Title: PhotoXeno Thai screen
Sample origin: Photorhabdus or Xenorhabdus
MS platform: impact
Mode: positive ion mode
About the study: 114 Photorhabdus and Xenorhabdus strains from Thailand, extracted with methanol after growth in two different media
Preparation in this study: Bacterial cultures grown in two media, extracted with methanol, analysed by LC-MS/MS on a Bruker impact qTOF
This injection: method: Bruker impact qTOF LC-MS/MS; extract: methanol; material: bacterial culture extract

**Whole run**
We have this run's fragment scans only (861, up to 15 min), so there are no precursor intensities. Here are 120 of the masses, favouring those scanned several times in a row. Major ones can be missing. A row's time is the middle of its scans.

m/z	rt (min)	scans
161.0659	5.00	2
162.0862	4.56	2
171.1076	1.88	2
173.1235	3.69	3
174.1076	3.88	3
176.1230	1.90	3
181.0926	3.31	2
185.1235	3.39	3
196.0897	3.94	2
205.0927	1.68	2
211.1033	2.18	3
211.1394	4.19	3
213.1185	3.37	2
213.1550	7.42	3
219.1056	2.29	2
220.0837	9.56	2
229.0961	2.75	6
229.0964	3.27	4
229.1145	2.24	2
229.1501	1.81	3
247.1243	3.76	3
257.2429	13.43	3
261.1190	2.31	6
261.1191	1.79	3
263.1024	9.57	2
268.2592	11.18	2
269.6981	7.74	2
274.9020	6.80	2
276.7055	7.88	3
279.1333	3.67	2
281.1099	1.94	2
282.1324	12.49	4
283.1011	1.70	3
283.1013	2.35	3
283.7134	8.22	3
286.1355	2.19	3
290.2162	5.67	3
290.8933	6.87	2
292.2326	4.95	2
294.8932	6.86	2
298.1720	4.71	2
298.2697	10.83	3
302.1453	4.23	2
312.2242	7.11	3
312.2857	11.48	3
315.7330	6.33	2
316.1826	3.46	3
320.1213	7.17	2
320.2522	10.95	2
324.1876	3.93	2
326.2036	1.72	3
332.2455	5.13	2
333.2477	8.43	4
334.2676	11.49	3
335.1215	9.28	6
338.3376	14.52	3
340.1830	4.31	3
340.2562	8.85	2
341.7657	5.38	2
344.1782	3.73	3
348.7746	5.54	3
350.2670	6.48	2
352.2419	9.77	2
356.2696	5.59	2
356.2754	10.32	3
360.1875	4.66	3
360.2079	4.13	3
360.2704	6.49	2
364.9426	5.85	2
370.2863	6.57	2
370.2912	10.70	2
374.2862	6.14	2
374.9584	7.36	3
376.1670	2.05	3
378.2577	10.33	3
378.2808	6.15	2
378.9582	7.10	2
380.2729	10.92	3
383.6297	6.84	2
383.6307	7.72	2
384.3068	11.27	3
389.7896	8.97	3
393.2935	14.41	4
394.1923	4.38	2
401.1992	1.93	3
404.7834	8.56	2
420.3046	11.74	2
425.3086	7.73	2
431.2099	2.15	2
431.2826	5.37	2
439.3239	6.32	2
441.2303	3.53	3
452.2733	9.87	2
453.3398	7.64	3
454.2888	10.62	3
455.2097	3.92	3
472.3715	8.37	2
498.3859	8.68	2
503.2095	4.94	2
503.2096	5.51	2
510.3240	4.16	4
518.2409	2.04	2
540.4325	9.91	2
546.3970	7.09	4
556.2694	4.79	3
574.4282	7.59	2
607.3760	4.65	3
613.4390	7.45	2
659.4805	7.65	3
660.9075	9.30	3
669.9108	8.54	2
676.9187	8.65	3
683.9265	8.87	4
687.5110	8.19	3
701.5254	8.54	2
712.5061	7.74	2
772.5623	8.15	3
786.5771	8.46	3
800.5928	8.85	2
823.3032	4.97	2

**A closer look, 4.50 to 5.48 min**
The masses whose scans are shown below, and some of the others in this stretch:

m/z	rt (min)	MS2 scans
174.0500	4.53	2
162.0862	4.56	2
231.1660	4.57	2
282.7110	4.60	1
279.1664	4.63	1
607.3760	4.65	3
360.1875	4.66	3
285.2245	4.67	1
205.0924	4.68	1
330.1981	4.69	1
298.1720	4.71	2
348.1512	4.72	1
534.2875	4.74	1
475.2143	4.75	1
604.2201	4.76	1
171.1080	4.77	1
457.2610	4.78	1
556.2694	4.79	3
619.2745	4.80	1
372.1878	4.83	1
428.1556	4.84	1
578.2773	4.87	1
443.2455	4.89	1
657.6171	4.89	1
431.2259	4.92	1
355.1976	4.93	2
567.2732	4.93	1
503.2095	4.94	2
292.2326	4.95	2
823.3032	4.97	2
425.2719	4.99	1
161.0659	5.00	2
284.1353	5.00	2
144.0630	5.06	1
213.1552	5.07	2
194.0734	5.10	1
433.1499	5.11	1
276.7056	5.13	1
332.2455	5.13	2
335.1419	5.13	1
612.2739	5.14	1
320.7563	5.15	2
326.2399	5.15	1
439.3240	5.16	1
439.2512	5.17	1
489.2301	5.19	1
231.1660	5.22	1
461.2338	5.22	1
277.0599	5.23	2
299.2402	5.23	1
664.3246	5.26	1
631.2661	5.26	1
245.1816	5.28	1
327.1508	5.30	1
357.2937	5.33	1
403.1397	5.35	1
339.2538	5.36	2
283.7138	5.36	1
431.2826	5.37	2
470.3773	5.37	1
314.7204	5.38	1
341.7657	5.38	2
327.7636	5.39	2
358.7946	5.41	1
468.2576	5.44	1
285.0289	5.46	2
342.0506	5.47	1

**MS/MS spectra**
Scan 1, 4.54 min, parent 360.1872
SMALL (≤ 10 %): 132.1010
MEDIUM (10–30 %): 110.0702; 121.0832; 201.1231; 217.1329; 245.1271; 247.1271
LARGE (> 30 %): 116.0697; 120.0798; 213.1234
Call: Assigned product ions: 213.1234 C10H17N2O3+, 120.0798 C8H10N+. [M+H]+ of C19H25N3O4; probably Phe-Pro-Pro, NC(Cc1ccccc1)C(=O)N1CCCC1C(=O)N1CCCC1C(=O)O or a near isomer. Confidence 0.73. Likely class: Polypeptides.

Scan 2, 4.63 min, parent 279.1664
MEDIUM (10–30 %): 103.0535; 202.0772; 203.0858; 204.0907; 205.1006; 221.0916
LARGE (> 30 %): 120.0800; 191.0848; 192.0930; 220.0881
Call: Tentative composition C15H23N2O3+. This scan alone may not settle the call.

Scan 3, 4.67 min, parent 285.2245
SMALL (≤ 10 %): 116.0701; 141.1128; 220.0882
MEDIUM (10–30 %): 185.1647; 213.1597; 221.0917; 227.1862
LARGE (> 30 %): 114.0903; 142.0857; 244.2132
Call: Unknown.

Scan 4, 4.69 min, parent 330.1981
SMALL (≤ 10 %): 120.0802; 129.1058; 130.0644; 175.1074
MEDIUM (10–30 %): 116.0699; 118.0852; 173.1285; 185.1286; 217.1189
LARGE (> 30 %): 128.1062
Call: Peaks explained: 185.1286 C9H17N2O2+, 173.1285 C8H17N2O2+, 130.0644 C9H8N+, 128.1062 C7H14NO+, 118.0852 C5H12NO2+, 116.0699 C5H10NO2+. Tentative composition C15H28N3O5+. Confidence 0.56.

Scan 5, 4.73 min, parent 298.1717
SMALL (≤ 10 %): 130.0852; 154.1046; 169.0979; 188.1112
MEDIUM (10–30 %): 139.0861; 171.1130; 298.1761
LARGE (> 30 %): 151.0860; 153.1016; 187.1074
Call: Candidate ion formulas, none certain: C14H24N3O4+ 0.26.

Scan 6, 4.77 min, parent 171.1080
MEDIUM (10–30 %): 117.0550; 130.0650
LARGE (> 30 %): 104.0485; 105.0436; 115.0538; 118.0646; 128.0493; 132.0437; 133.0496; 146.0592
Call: Unknown.

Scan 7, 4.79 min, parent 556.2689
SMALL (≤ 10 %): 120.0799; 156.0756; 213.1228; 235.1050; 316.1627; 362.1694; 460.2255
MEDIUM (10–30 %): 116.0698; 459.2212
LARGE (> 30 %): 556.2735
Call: Assigned product ions: 120.0799 C8H10N+, 116.0698 C5H10NO2+. Likely formula C26H39N5O7 ([M+Na]+, ion C26H39N5NaO7+). Confidence 0.79.

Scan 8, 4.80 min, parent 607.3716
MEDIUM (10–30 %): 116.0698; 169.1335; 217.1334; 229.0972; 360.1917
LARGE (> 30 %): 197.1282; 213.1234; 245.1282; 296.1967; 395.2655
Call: Assigned ions: 217.1334 C13H17N2O+, 213.1234 C10H17N2O3+, 197.1282 C10H17N2O2+. Tentatively CC(C)C(NC(=O)C1CCCN1)C(=O)NC(C(=O)NC(C(=O)N1CCCC1C(=O)N1CCCC1C(=O)O)C(C)C)C(C)C or a related isomer (C30H50N6O7, [M+H]+). Confidence 0.62.

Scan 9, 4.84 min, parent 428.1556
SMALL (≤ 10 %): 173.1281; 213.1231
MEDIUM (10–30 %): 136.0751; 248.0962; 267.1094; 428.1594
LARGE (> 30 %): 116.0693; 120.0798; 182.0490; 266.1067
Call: Mass differences fit C6H10O5 to 266.1067, C6H12O6 to 248.0962. Fragments: 213.1231 C10H17N2O3+, 173.1281 C8H17N2O2+, 136.0751 C8H10NO+, 120.0798 C8H10N+, 116.0693 C5H10NO2+. Likely formula C17H25N5O6S ([M+H]+, ion C17H26N5O6S+). Confidence 0.88.
Chance of each structure for C17H25N5O6S [M+H]+:
- CSc1nc(NCC=C(C)COC2OC(CO)C(O)C(O)C2O)c2[nH]cnc2n1 (in silico): 0.13
- CSc1nc(NCC=C(C)CO)c2ncn(C3OC(CO)C(O)C(O)C3O)c2n1 (in silico): 0.03
- not listed: 0.84

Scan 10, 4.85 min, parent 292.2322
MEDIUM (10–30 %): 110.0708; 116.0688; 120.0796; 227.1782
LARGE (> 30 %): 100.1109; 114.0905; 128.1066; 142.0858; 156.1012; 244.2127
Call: Fragments with one fitting formula: 100.1109 C6H14N+.

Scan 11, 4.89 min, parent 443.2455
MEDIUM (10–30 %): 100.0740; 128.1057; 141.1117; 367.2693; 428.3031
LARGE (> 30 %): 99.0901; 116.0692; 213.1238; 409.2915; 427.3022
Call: Fragments with one fitting formula: 116.0692 C5H10NO2+, 99.0901 C5H11N2+.

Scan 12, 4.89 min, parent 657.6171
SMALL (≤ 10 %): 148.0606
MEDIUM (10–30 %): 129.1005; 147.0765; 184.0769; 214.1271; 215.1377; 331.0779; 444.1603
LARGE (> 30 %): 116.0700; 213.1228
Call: Fragments with one fitting formula: 116.0700 C5H10NO2+.

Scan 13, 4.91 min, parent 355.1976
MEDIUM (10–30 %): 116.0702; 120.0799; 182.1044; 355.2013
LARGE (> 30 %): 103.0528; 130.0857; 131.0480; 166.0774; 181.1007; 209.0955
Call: Fragment formulas: 181.1007 C14H13+, 103.0528 C8H7+. Tentative composition C21H27N2O3+. Confidence 0.79.

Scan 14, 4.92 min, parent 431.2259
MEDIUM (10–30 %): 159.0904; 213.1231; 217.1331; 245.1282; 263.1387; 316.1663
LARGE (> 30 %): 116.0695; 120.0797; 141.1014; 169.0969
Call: Assigned ions: 169.0969 C8H13N2O2+, 141.1014 C7H13N2O+, 116.0695 C5H10NO2+. Likely formula C22H30N4O5 ([M+H]+, ion C22H31N4O5+). Confidence 0.85.
Chance of each structure for C22H30N4O5 [M+H]+:
- CC(N)C(=O)N1CCCC1C(=O)NC(Cc1ccccc1)C(=O)N1CCCC1C(=O)O (in silico): 0.08
- CC(NC(=O)C1CCCN1)C(=O)NC(Cc1ccccc1)C(=O)N1CCCC1C(=O)O (in silico): 0.03
- not listed: 0.89

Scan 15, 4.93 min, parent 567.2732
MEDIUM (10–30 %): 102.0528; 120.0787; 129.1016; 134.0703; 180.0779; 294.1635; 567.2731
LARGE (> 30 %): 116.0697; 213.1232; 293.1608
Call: Fragments with one fitting formula: 116.0697 C5H10NO2+, 102.0528 C4H8NO2+.

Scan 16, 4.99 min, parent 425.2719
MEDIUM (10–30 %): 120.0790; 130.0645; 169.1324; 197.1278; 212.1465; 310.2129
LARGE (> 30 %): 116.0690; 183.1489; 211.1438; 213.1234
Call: Assigned product ions: 213.1234 C10H17N2O3+, 211.1438 C11H19N2O2+, 116.0690 C5H10NO2+. Likely formula C21H36N4O5 ([M+H]+, ion C21H37N4O5+). Confidence 0.73.

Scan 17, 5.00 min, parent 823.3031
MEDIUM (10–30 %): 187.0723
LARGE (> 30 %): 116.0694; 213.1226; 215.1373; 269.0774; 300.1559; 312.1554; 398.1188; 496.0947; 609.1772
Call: Fragments with one fitting formula: 116.0694 C5H10NO2+.

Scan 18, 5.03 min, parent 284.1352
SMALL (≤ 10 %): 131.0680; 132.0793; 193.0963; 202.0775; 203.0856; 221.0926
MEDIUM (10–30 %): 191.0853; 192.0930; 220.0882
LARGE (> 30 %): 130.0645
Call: Likely calcium adduct ion: CaC10H25N2O3Na+. Confidence 0.56.

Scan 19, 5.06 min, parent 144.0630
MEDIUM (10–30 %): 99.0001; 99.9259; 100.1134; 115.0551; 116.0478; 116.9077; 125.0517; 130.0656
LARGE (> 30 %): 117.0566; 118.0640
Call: Not annotated.

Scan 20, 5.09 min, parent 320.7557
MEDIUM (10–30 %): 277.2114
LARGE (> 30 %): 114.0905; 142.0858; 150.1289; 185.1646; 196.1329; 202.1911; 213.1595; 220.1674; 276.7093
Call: No annotation.

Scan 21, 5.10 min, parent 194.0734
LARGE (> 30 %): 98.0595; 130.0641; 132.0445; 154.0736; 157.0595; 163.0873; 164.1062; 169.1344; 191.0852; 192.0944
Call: No annotation.

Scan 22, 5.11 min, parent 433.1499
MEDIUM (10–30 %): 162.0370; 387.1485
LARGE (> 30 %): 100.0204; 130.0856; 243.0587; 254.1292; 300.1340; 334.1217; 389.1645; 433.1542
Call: Mass differences fit CH2O2 to 387.1485. Candidate ion formulas, none certain: C20H25N4O5S+ 0.11.

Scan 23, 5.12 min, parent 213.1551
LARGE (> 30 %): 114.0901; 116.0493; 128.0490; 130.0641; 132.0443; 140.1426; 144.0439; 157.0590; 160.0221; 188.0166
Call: Fragments with one fitting formula: 140.1426 C9H18N+.

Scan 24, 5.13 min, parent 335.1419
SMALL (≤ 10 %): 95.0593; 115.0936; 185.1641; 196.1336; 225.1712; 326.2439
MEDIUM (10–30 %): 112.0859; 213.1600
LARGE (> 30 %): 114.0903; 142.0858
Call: Tentatively Lipoyllysine, NC(CCCCNC(=O)CCCCC1CCSS1)C(=O)O (C14H26N2O3S2, [M+H]+). This scan alone may not settle the call. Confidence 0.62.
Chance of each structure for C14H26N2O3S2 [M+H]+:
- Lipoyllysine, NC(CCCCNC(=O)CCCCC1CCSS1)C(=O)O: 0.62
- not listed: 0.38

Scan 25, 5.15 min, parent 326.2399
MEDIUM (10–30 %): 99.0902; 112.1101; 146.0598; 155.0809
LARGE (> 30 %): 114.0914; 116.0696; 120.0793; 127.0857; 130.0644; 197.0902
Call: Fragments with one fitting formula: 116.0696 C5H10NO2+, 112.1101 C7H14N+, 99.0902 C5H11N2+. Candidate ion formulas, none certain: C17H32N3O3+ 0.19.

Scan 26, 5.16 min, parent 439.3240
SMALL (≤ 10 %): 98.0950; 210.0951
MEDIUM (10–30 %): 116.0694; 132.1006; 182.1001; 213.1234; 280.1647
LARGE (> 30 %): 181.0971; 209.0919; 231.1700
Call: Fragments with one fitting formula: 116.0694 C5H10NO2+, 98.0950 C6H12N+.

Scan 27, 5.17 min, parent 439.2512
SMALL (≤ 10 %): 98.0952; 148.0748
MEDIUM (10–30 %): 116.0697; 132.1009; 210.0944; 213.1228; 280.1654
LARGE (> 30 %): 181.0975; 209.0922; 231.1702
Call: Fragment formulas: 231.1702 C11H23N2O3+, 209.0922 C10H13N2O3+, 181.0975 C9H13N2O2+. Tentative composition C21H35N4O6+. Confidence 0.79.

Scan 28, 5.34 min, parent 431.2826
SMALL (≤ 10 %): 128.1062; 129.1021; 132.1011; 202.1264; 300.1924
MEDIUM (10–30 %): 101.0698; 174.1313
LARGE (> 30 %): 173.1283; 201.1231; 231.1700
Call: Peaks explained: 231.1700 C11H23N2O3+, 201.1231 C9H17N2O3+, 173.1283 C8H17N2O2+, 101.0698 C4H9N2O+. Likely formula C20H38N4O6 ([M+H]+, ion C20H39N4O6+). Confidence 0.99.
Chance of each structure for C20H38N4O6 [M+H]+:
- CC(C)CC(NC(=O)C(NC(=O)C(NC(=O)C(N)C(C)O)C(C)C)C(C)C)C(=O)O (in silico): 0.08
- CCC(C)C(NC(=O)C(NC(=O)C(NC(=O)C(N)C(C)O)C(C)C)C(C)C)C(=O)O (in silico): 0.06
- not listed: 0.86

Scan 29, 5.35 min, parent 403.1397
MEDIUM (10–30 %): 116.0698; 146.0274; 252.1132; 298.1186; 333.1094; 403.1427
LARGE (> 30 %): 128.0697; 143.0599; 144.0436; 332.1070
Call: Fragments with one fitting formula: 116.0698 C5H10NO2+. Candidate ion formulas, none certain: C19H23N4O4S+ 0.18.

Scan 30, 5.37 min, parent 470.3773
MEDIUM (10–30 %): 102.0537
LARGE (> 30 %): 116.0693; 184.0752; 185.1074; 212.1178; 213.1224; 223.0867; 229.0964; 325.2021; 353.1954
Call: Fragments with one fitting formula: 116.0693 C5H10NO2+, 102.0537 C4H8NO2+.

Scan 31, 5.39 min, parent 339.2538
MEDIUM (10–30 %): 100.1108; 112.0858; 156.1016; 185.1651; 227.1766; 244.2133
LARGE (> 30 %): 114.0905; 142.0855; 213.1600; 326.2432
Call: Fragments with one fitting formula: 100.1108 C6H14N+.

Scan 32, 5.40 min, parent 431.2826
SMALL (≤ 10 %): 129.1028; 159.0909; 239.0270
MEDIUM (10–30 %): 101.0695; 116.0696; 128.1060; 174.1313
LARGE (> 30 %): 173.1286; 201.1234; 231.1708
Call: Peaks explained: 201.1234 C9H17N2O3+, 173.1286 C8H17N2O2+. Likely formula C20H38N4O6 ([M+H]+, ion C20H39N4O6+). Confidence 0.96.
Chance of each structure for C20H38N4O6 [M+H]+:
- CC(C)CC(NC(=O)C(NC(=O)C(NC(=O)C(N)C(C)O)C(C)C)C(C)C)C(=O)O (in silico): 0.08
- CCC(C)C(NC(=O)C(NC(=O)C(NC(=O)C(N)C(C)O)C(C)C)C(C)C)C(=O)O (in silico): 0.06
- not listed: 0.86

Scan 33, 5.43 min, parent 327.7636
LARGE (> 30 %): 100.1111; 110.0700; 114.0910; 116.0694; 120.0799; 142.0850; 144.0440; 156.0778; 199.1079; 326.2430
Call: Fragments with one fitting formula: 116.0694 C5H10NO2+, 100.1111 C6H14N+.

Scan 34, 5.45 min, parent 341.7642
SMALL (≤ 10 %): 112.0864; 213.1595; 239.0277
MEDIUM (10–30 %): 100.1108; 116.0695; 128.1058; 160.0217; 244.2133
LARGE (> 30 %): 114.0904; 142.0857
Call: Fragments with one fitting formula: 116.0695 C5H10NO2+, 100.1108 C6H14N+.

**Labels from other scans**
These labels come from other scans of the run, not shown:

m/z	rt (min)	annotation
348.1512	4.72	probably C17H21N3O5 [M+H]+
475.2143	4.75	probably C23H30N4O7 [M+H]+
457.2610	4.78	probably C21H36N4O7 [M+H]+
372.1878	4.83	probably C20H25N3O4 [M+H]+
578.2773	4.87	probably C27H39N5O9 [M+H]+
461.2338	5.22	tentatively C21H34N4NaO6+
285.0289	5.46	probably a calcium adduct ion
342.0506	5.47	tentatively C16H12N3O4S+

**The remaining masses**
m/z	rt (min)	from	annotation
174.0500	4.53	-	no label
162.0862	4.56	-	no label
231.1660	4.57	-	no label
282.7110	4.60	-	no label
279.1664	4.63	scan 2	tentatively C15H23N2O3+
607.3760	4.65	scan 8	tentatively CC(C)C(NC(=O)C1CCCN1)C(=O)NC(C(=O)NC(C(=O)N1CCCC1C(=O)N1CCCC1C(=O)O)C(C)C)C(C)C or an isomer, C30H50N6O7 [M+H]+
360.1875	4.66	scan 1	likely Phe-Pro-Pro or an isomer, C19H25N3O4 [M+H]+
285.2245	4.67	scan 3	no label
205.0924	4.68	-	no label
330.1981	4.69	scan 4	tentatively C15H28N3O5+
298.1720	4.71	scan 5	no label
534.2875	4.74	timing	probably [M+H]+ of the molecule that gives 556.2694 (C26H39N5O7)
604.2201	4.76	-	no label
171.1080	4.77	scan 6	no label
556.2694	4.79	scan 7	probably C26H39N5O7 [M+Na]+
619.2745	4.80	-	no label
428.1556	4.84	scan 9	probably C17H25N5O6S [M+H]+
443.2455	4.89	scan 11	no label
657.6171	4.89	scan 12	no label
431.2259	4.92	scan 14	probably C22H30N4O5 [M+H]+
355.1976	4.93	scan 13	tentatively C21H27N2O3+
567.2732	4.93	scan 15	no label
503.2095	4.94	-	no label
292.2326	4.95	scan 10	no label
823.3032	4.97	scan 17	no label
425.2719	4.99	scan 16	probably C21H36N4O5 [M+H]+
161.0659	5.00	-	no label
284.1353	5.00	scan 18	probably a calcium adduct ion
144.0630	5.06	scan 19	no label
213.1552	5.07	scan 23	no label
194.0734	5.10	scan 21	no label
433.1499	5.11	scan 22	no label
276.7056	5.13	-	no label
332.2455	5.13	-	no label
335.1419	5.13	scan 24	tentatively Lipoyllysine, C14H26N2O3S2 [M+H]+
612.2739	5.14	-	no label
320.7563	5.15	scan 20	no label
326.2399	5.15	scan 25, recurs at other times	no label (perhaps background, or a peak's tail)
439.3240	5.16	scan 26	no label
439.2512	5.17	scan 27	tentatively C21H35N4O6+
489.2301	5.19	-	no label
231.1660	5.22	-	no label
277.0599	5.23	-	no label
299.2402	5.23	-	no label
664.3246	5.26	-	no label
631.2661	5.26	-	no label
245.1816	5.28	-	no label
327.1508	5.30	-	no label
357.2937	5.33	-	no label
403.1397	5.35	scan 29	no label
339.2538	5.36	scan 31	no label
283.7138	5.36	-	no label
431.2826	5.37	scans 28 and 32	probably C20H38N4O6 [M+H]+
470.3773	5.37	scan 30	no label
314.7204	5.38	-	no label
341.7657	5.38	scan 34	no label
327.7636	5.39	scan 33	no label
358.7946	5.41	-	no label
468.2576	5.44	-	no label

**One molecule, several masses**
- At 4.79 min, 2 masses probably come from one molecule, C26H39N5O7: 556.2694 [M+Na]+ and 534.2875 [M+H]+.